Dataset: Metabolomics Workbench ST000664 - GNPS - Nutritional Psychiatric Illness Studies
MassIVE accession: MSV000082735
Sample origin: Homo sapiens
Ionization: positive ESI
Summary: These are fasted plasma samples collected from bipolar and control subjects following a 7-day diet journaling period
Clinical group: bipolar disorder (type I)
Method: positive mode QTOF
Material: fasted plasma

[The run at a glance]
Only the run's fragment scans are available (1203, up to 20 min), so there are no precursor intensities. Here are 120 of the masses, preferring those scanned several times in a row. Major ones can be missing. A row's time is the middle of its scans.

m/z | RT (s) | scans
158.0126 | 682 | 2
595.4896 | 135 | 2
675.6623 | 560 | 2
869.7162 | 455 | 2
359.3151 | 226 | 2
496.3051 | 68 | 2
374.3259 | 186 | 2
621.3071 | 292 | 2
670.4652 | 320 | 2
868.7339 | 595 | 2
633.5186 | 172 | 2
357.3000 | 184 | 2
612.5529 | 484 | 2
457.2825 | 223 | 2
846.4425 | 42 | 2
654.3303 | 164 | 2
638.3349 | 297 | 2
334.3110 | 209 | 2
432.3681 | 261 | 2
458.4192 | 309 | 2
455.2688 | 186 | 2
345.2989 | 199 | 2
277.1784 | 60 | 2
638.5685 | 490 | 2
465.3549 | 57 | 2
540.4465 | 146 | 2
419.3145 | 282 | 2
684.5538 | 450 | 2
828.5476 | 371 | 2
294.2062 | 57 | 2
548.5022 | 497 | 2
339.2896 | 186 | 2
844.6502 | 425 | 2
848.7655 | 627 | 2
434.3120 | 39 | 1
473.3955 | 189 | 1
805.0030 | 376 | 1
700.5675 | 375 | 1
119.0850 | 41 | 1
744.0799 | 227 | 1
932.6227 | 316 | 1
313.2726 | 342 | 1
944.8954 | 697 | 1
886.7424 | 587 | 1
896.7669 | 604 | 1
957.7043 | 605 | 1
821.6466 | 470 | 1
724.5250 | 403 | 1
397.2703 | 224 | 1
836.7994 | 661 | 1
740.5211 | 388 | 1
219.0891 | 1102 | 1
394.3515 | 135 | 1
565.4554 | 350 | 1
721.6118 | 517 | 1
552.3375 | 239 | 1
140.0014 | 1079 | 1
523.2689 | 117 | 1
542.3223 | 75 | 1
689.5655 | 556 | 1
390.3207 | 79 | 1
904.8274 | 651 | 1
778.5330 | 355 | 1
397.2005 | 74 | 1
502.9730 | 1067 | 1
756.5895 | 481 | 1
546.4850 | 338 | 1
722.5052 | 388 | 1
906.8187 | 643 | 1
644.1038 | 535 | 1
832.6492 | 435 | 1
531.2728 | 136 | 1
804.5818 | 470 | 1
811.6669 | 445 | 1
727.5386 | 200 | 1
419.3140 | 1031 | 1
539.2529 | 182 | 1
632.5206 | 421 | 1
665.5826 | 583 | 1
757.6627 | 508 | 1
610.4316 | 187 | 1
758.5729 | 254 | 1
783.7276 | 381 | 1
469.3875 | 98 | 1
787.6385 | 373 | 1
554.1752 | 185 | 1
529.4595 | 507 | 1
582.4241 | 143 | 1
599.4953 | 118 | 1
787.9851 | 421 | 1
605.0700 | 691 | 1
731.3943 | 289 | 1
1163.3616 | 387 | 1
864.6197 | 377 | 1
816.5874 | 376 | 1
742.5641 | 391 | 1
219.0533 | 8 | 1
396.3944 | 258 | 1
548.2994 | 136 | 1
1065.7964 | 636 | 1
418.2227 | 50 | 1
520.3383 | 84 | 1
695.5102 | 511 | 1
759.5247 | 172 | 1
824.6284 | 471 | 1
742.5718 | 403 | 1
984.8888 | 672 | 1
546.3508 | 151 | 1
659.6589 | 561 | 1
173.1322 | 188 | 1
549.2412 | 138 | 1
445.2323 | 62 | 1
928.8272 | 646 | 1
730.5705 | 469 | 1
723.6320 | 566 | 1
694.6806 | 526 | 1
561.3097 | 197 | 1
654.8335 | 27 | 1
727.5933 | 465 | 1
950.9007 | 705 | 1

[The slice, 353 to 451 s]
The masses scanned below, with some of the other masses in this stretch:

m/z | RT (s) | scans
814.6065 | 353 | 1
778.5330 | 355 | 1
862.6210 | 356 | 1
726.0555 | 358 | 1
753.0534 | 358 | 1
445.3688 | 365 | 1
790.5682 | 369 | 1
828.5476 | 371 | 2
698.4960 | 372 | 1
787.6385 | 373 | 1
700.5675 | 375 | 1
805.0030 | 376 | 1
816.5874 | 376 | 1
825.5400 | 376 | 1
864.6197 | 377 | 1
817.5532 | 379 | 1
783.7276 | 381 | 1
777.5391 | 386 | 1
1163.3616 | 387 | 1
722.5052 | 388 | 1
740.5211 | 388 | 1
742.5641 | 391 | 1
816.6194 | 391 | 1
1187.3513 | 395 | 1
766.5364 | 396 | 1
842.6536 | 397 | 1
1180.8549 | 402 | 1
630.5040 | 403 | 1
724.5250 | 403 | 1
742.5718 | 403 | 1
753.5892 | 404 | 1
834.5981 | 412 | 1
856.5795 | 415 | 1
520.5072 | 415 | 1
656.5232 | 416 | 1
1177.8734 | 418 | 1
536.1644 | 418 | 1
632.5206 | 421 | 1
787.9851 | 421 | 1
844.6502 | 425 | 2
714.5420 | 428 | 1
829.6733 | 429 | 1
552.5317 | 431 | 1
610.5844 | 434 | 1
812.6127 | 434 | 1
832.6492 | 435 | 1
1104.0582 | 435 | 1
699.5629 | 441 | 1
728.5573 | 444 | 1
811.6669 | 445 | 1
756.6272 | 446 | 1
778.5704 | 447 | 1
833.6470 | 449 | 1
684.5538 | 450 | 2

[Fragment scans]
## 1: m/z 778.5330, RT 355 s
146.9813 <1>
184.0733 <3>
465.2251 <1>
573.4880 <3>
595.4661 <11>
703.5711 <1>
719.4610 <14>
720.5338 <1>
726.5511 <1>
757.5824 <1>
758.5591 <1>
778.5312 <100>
Ion formula probably C42H78NNaO8P+.
Peak assignments: 778.5312: precursor; 726.5511: C41H77NO7P+ loss of CHNaO; 719.4610: C39H69NaO8P+ loss of C3H9N; 146.9813: C2H5NaO4P+

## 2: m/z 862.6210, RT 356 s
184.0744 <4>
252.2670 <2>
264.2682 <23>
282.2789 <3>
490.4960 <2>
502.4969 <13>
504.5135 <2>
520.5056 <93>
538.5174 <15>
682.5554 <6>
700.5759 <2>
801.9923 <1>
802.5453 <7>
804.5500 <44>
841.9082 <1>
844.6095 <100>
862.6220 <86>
Tentatively the lipid Hex2Cer 34:1;O2 (C46H87NO13, [M+H]+).
Peak assignments: 862.6220: precursor; 844.6095: C46H86NO12+ loss of H2O; 804.5500: C42H78NO13+ loss of C4H10; 538.5174: C34H68NO3+; 520.5056: C34H66NO2+; 502.4969: C34H64NO+; 264.2682: C18H34N+

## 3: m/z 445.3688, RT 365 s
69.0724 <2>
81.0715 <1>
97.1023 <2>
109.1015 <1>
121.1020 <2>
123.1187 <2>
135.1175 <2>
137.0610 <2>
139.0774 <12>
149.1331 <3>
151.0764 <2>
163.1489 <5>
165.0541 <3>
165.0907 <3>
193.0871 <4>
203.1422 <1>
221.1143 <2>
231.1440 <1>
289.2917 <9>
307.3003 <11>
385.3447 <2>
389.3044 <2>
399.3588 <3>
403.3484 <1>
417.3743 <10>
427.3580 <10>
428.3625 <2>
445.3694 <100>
The ion is C29H49O3+.
Peak assignments: 445.3694: precursor; 427.3580: C29H47O2+ loss of H2O; 417.3743: C28H49O2+ loss of CO; 389.3044: C25H41O3+ loss of C4H8; 385.3447: C27H45O+ loss of C2H4O2; 307.3003: C21H39O+ loss of C8H10O2; 289.2917: C21H37+ loss of C8H12O3; 203.1422: C14H19O+; 193.0871: C11H13O3+; 165.0907: C10H13O2+; 165.0541: C9H9O3+; 163.1489: C12H19+; 151.0764: C9H11O2+; 149.1331: C11H17+; 137.0610: C8H9O2+; 135.1175: C10H15+; 121.1020: C9H13+; 109.1015: C8H13+; 97.1023: C7H13+; 81.0715: C6H9+
Chance of each structure for C29H48O3 [M+H]+: CC(=CCC1=C(C)C(=O)C2(C)OC2(C)C1=O)CCCC(C)CCCC(C)CCCC(C)C (0.06); Cc1c(C)c2c(c(C=O)c1O)CCC(C)(CCCC(C)CCCC(C)CCCC(C)C)O2 (0.04); not listed (0.90)

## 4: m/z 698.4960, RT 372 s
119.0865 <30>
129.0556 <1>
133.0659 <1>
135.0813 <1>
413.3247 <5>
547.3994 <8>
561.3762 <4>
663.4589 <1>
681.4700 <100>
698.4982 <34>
Ion formula probably C42H68NO7+.
Peak assignments: 698.4982: precursor; 681.4700: C42H65O7+ loss of NH3; 561.3762: C33H53O7+ loss of C9H15N; 547.3994: C33H55O6+ loss of C9H13NO; 413.3247: C24H45O5+; 119.0865: C9H11+
Chance of each structure for C42H64O7 [M+NH4]+: CCCCCCCCCCCCCCCCCC(=O)OCC(O)C1OC(c2ccc(C)c(C)c2)OC2COC(c3ccc(C)c(C)c3)OC21 (0.14); not listed (0.86)

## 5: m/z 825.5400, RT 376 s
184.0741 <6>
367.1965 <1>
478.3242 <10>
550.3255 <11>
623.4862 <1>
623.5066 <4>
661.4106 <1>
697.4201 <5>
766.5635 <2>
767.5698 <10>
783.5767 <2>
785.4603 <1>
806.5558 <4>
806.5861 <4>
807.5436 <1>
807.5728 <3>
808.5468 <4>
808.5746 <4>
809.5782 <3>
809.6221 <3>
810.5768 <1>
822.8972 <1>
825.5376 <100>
Ion formula probably C44H78N2O10P+. This scan alone may not settle the call.

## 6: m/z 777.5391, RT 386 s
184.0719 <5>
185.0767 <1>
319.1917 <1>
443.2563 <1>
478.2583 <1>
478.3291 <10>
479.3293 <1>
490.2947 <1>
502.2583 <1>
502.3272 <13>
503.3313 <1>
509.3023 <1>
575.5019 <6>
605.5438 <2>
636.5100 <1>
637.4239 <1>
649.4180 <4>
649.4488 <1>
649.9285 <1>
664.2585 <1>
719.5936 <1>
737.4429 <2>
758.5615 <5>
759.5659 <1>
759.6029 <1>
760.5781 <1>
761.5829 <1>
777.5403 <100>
Tentatively the lipid PS 34:2 (C40H74NO10P, [M+NH4]+). This scan alone may not settle the call.
Peak assignments: 777.5403: precursor; 649.4488: C34H66O9P+ loss of C6H12N2O; 649.4180: C32H62N2O9P+ loss of C8H16O; 637.4239: C31H62N2O9P+ loss of C9H16O; 509.3023: C23H46N2O8P+; 490.2947: C24H45NO7P+; 479.3293: C23H48N2O6P+; 478.3291: C24H49NO6P+; 478.2583: C22H41NO8P+

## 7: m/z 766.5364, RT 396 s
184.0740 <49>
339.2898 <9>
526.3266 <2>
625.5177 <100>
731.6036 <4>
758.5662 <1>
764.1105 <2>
The ion is C43H77NO8P+.

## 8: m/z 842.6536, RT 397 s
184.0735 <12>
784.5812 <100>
Likely formula C48H92NO8P ([M+H]+, ion C48H93NO8P+). Likely class: Glycerophospholipids.
Peak assignments: 784.5812: C44H83NO8P+ loss of C4H10; 184.0735: C5H15NO4P+

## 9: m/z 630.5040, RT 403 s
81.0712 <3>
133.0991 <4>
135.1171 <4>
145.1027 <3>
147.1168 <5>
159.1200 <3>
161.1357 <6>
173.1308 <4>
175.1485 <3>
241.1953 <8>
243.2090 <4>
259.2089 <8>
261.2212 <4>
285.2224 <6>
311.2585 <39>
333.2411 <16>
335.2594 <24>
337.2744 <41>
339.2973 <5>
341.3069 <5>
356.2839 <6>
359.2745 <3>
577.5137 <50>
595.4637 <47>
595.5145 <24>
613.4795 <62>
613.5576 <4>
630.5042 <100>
Mass differences fit NH3 to 613.4795. Low-mass fragments fit 145.1027 C11H13+, 135.1171 C10H15+.

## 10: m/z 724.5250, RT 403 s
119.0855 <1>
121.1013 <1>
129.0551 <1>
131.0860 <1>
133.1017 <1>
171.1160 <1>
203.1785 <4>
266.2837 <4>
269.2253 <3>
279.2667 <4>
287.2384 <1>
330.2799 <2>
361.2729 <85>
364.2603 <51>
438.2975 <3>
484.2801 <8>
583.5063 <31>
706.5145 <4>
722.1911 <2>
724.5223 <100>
Tentatively the lipid PE O-36:5 (C41H74NO7P, [M+H]+).
Peak assignments: 724.5223: precursor; 706.5145: C41H73NO6P+ loss of H2O; 583.5063: C39H67O3+ loss of C2H8NO4P; 484.2801: C25H43NO6P+; 364.2603: C18H39NO4P+; 361.2729: C23H37O3+; 279.2667: C19H35O+; 266.2837: C18H36N+; 203.1785: C15H23+

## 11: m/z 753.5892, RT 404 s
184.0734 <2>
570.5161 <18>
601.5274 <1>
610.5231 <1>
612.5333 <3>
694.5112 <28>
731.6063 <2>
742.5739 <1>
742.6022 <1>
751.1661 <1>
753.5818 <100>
Tentative formulas, best first: C43H82N2O6P+ 0.08.

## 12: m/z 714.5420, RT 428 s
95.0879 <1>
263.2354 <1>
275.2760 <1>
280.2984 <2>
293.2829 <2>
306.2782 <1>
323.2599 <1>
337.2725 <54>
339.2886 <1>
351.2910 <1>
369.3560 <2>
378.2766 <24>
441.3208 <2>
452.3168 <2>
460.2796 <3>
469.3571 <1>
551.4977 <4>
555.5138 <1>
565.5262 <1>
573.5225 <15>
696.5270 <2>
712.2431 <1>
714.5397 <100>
Ion formula probably C40H77NO7P+.
Peak assignments: 714.5397: precursor; 573.5225: C38H69O3+ loss of C2H8NO4P; 460.2796: C23H43NO6P+; 378.2766: C19H41NO4P+; 337.2725: C21H37O3+; 293.2829: C20H37O+

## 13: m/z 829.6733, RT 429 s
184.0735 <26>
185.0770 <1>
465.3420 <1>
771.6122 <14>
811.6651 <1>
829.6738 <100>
Likely formula C47H93N2O7P ([M+H]+, ion C47H94N2O7P+). This scan alone may not settle the call.
Peak assignments: 829.6738: precursor; 811.6651: C47H92N2O6P+ loss of H2O; 184.0735: C5H15NO4P+

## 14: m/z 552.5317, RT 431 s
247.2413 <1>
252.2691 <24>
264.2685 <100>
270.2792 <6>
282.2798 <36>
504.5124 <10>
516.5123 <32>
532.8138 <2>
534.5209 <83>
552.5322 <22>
ceramide; Cer 18:1;O2/17:0; C35H69NO3; [M+H]+. Double-bond positions are not determined.
Peak assignments: 552.5322: precursor; 516.5123: C35H66NO+ loss of 2 H2O; 504.5124: C34H66NO+ loss of CH4O2; 282.2798: C18H36NO+; 270.2792: C17H36NO+; 264.2685: C18H34N+; 252.2691: C17H34N+

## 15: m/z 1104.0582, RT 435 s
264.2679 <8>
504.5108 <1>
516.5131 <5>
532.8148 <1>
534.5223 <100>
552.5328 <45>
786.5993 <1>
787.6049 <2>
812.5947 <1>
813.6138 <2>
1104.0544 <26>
Comes out with scan 14, and together they fit one molecule, C35H69NO3, as [M+H]+ there and [2M+H]+ here. So this ion is probably C70H139N2O6+.

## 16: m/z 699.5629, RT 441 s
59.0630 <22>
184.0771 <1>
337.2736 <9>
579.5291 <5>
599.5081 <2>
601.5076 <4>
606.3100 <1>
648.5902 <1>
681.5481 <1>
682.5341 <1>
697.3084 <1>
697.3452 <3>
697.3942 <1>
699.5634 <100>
Reads as inorganic or metal-containing ion. This scan alone may not settle the call.

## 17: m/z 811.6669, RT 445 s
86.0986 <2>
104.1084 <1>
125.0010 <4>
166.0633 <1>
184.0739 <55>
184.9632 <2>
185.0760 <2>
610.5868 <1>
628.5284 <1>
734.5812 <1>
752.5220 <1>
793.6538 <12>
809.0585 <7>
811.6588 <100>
[M+H]+ of SM 42:3;O2, C47H91N2O6P (rule-based lipid annotation).
Peak assignments: 793.6538: C47H90N2O5P+ loss of H2O; 184.0739: C5H15NO4P+; 125.0010: C2H6O4P+

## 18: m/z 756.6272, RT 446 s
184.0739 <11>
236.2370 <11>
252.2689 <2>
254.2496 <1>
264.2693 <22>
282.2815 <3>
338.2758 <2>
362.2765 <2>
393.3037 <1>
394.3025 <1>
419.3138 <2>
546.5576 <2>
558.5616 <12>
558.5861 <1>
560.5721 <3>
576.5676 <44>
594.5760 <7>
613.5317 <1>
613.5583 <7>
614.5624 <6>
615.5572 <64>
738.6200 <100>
Ion formula probably C44H86NO8+. This scan alone may not settle the call.
Peak assignments: 738.6200: C44H84NO7+ loss of H2O; 615.5572: C37H75O6+ loss of C7H11NO2; 613.5583: C41H73O3+; 558.5616: C38H72NO+ loss of C6H14O7; 264.2693: C18H34N+; 236.2370: C16H30N+

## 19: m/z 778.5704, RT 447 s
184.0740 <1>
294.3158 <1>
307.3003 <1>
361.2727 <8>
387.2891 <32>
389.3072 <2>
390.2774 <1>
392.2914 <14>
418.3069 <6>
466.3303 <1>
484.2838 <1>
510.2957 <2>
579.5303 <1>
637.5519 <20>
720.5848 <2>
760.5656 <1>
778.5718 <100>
Tentatively the lipid PE O-40:6 (C45H80NO7P, [M+H]+).
Peak assignments: 778.5718: precursor; 510.2957: C27H45NO6P+; 418.3069: C22H45NO4P+; 392.2914: C20H43NO4P+; 389.3072: C25H41O3+; 387.2891: C25H39O3+; 361.2727: C23H37O3+

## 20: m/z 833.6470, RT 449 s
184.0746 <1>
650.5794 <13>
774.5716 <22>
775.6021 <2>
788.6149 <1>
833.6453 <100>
Comes out with scan 17, and together they fit one molecule, C47H91N2O6P, as [M+H]+ there and [M+Na]+ here. That would make the ion C47H91N2NaO6P+.

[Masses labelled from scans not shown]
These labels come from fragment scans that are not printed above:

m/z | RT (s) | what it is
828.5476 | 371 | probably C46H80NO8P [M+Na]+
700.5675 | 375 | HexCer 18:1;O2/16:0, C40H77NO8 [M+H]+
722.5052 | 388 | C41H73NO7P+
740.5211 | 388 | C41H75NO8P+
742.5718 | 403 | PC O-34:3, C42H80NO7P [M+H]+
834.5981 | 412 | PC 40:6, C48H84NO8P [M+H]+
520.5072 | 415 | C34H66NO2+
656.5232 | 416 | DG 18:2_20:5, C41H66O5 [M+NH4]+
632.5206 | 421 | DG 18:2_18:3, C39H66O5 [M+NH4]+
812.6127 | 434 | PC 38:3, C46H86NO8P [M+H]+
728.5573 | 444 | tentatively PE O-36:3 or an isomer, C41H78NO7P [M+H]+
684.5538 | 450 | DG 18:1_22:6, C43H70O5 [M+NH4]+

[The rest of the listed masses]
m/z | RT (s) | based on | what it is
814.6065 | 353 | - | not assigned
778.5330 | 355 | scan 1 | tentatively C42H78NNaO8P+
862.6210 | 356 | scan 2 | tentatively Hex2Cer 34:1;O2, C46H87NO13 [M+H]+
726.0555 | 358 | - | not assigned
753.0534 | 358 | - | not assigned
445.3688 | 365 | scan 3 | C29H49O3+
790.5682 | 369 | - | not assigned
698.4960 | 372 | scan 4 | tentatively C42H68NO7+
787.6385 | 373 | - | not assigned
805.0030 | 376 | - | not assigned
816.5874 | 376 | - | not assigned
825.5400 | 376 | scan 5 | tentatively C44H78N2O10P+
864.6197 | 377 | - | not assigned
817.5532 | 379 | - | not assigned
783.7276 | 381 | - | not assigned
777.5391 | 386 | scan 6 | tentatively PS 34:2, C40H74NO10P [M+NH4]+
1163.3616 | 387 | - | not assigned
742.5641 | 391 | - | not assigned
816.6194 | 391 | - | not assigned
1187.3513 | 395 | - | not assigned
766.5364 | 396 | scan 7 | probably C43H77NO8P+
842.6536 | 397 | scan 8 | probably C48H92NO8P [M+H]+
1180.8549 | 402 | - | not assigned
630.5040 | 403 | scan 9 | not assigned
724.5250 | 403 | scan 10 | tentatively PE O-36:5, C41H74NO7P [M+H]+
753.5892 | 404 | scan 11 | not assigned
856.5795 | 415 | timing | probably [M+Na]+ of the molecule that gives 834.5981 (PC 40:6)
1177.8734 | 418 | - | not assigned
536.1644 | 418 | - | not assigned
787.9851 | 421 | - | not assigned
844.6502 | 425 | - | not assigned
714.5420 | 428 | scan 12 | tentatively C40H77NO7P+
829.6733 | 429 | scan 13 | probably C47H93N2O7P [M+H]+
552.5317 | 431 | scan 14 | Cer 18:1;O2/17:0, C35H69NO3 [M+H]+
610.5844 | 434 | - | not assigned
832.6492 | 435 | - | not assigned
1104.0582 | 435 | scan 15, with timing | probably [2M+H]+ of the molecule that gives 552.5317 (Cer 18:1;O2/17:0)
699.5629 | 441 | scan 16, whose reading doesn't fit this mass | not assigned
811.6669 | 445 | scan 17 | SM 42:3;O2, C47H91N2O6P [M+H]+
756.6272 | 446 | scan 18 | tentatively C44H86NO8+
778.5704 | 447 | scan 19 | tentatively PE O-40:6, C45H80NO7P [M+H]+
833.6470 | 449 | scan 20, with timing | probably [M+Na]+ of the molecule that gives 811.6669 (SM 42:3;O2)

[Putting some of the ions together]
- At 412 s, 2 masses probably come from one molecule, PC 40:6 (C48H84NO8P): 834.5981 [M+H]+ and 856.5795 [M+Na]+.
- At 431 s, 2 masses probably come from one molecule, Cer 18:1;O2/17:0 (C35H69NO3): 552.5317 [M+H]+ and 1104.0582 [2M+H]+.
- At 445 s, 2 masses probably come from one molecule, SM 42:3;O2 (C47H91N2O6P): 811.6669 [M+H]+ and 833.6470 [M+Na]+.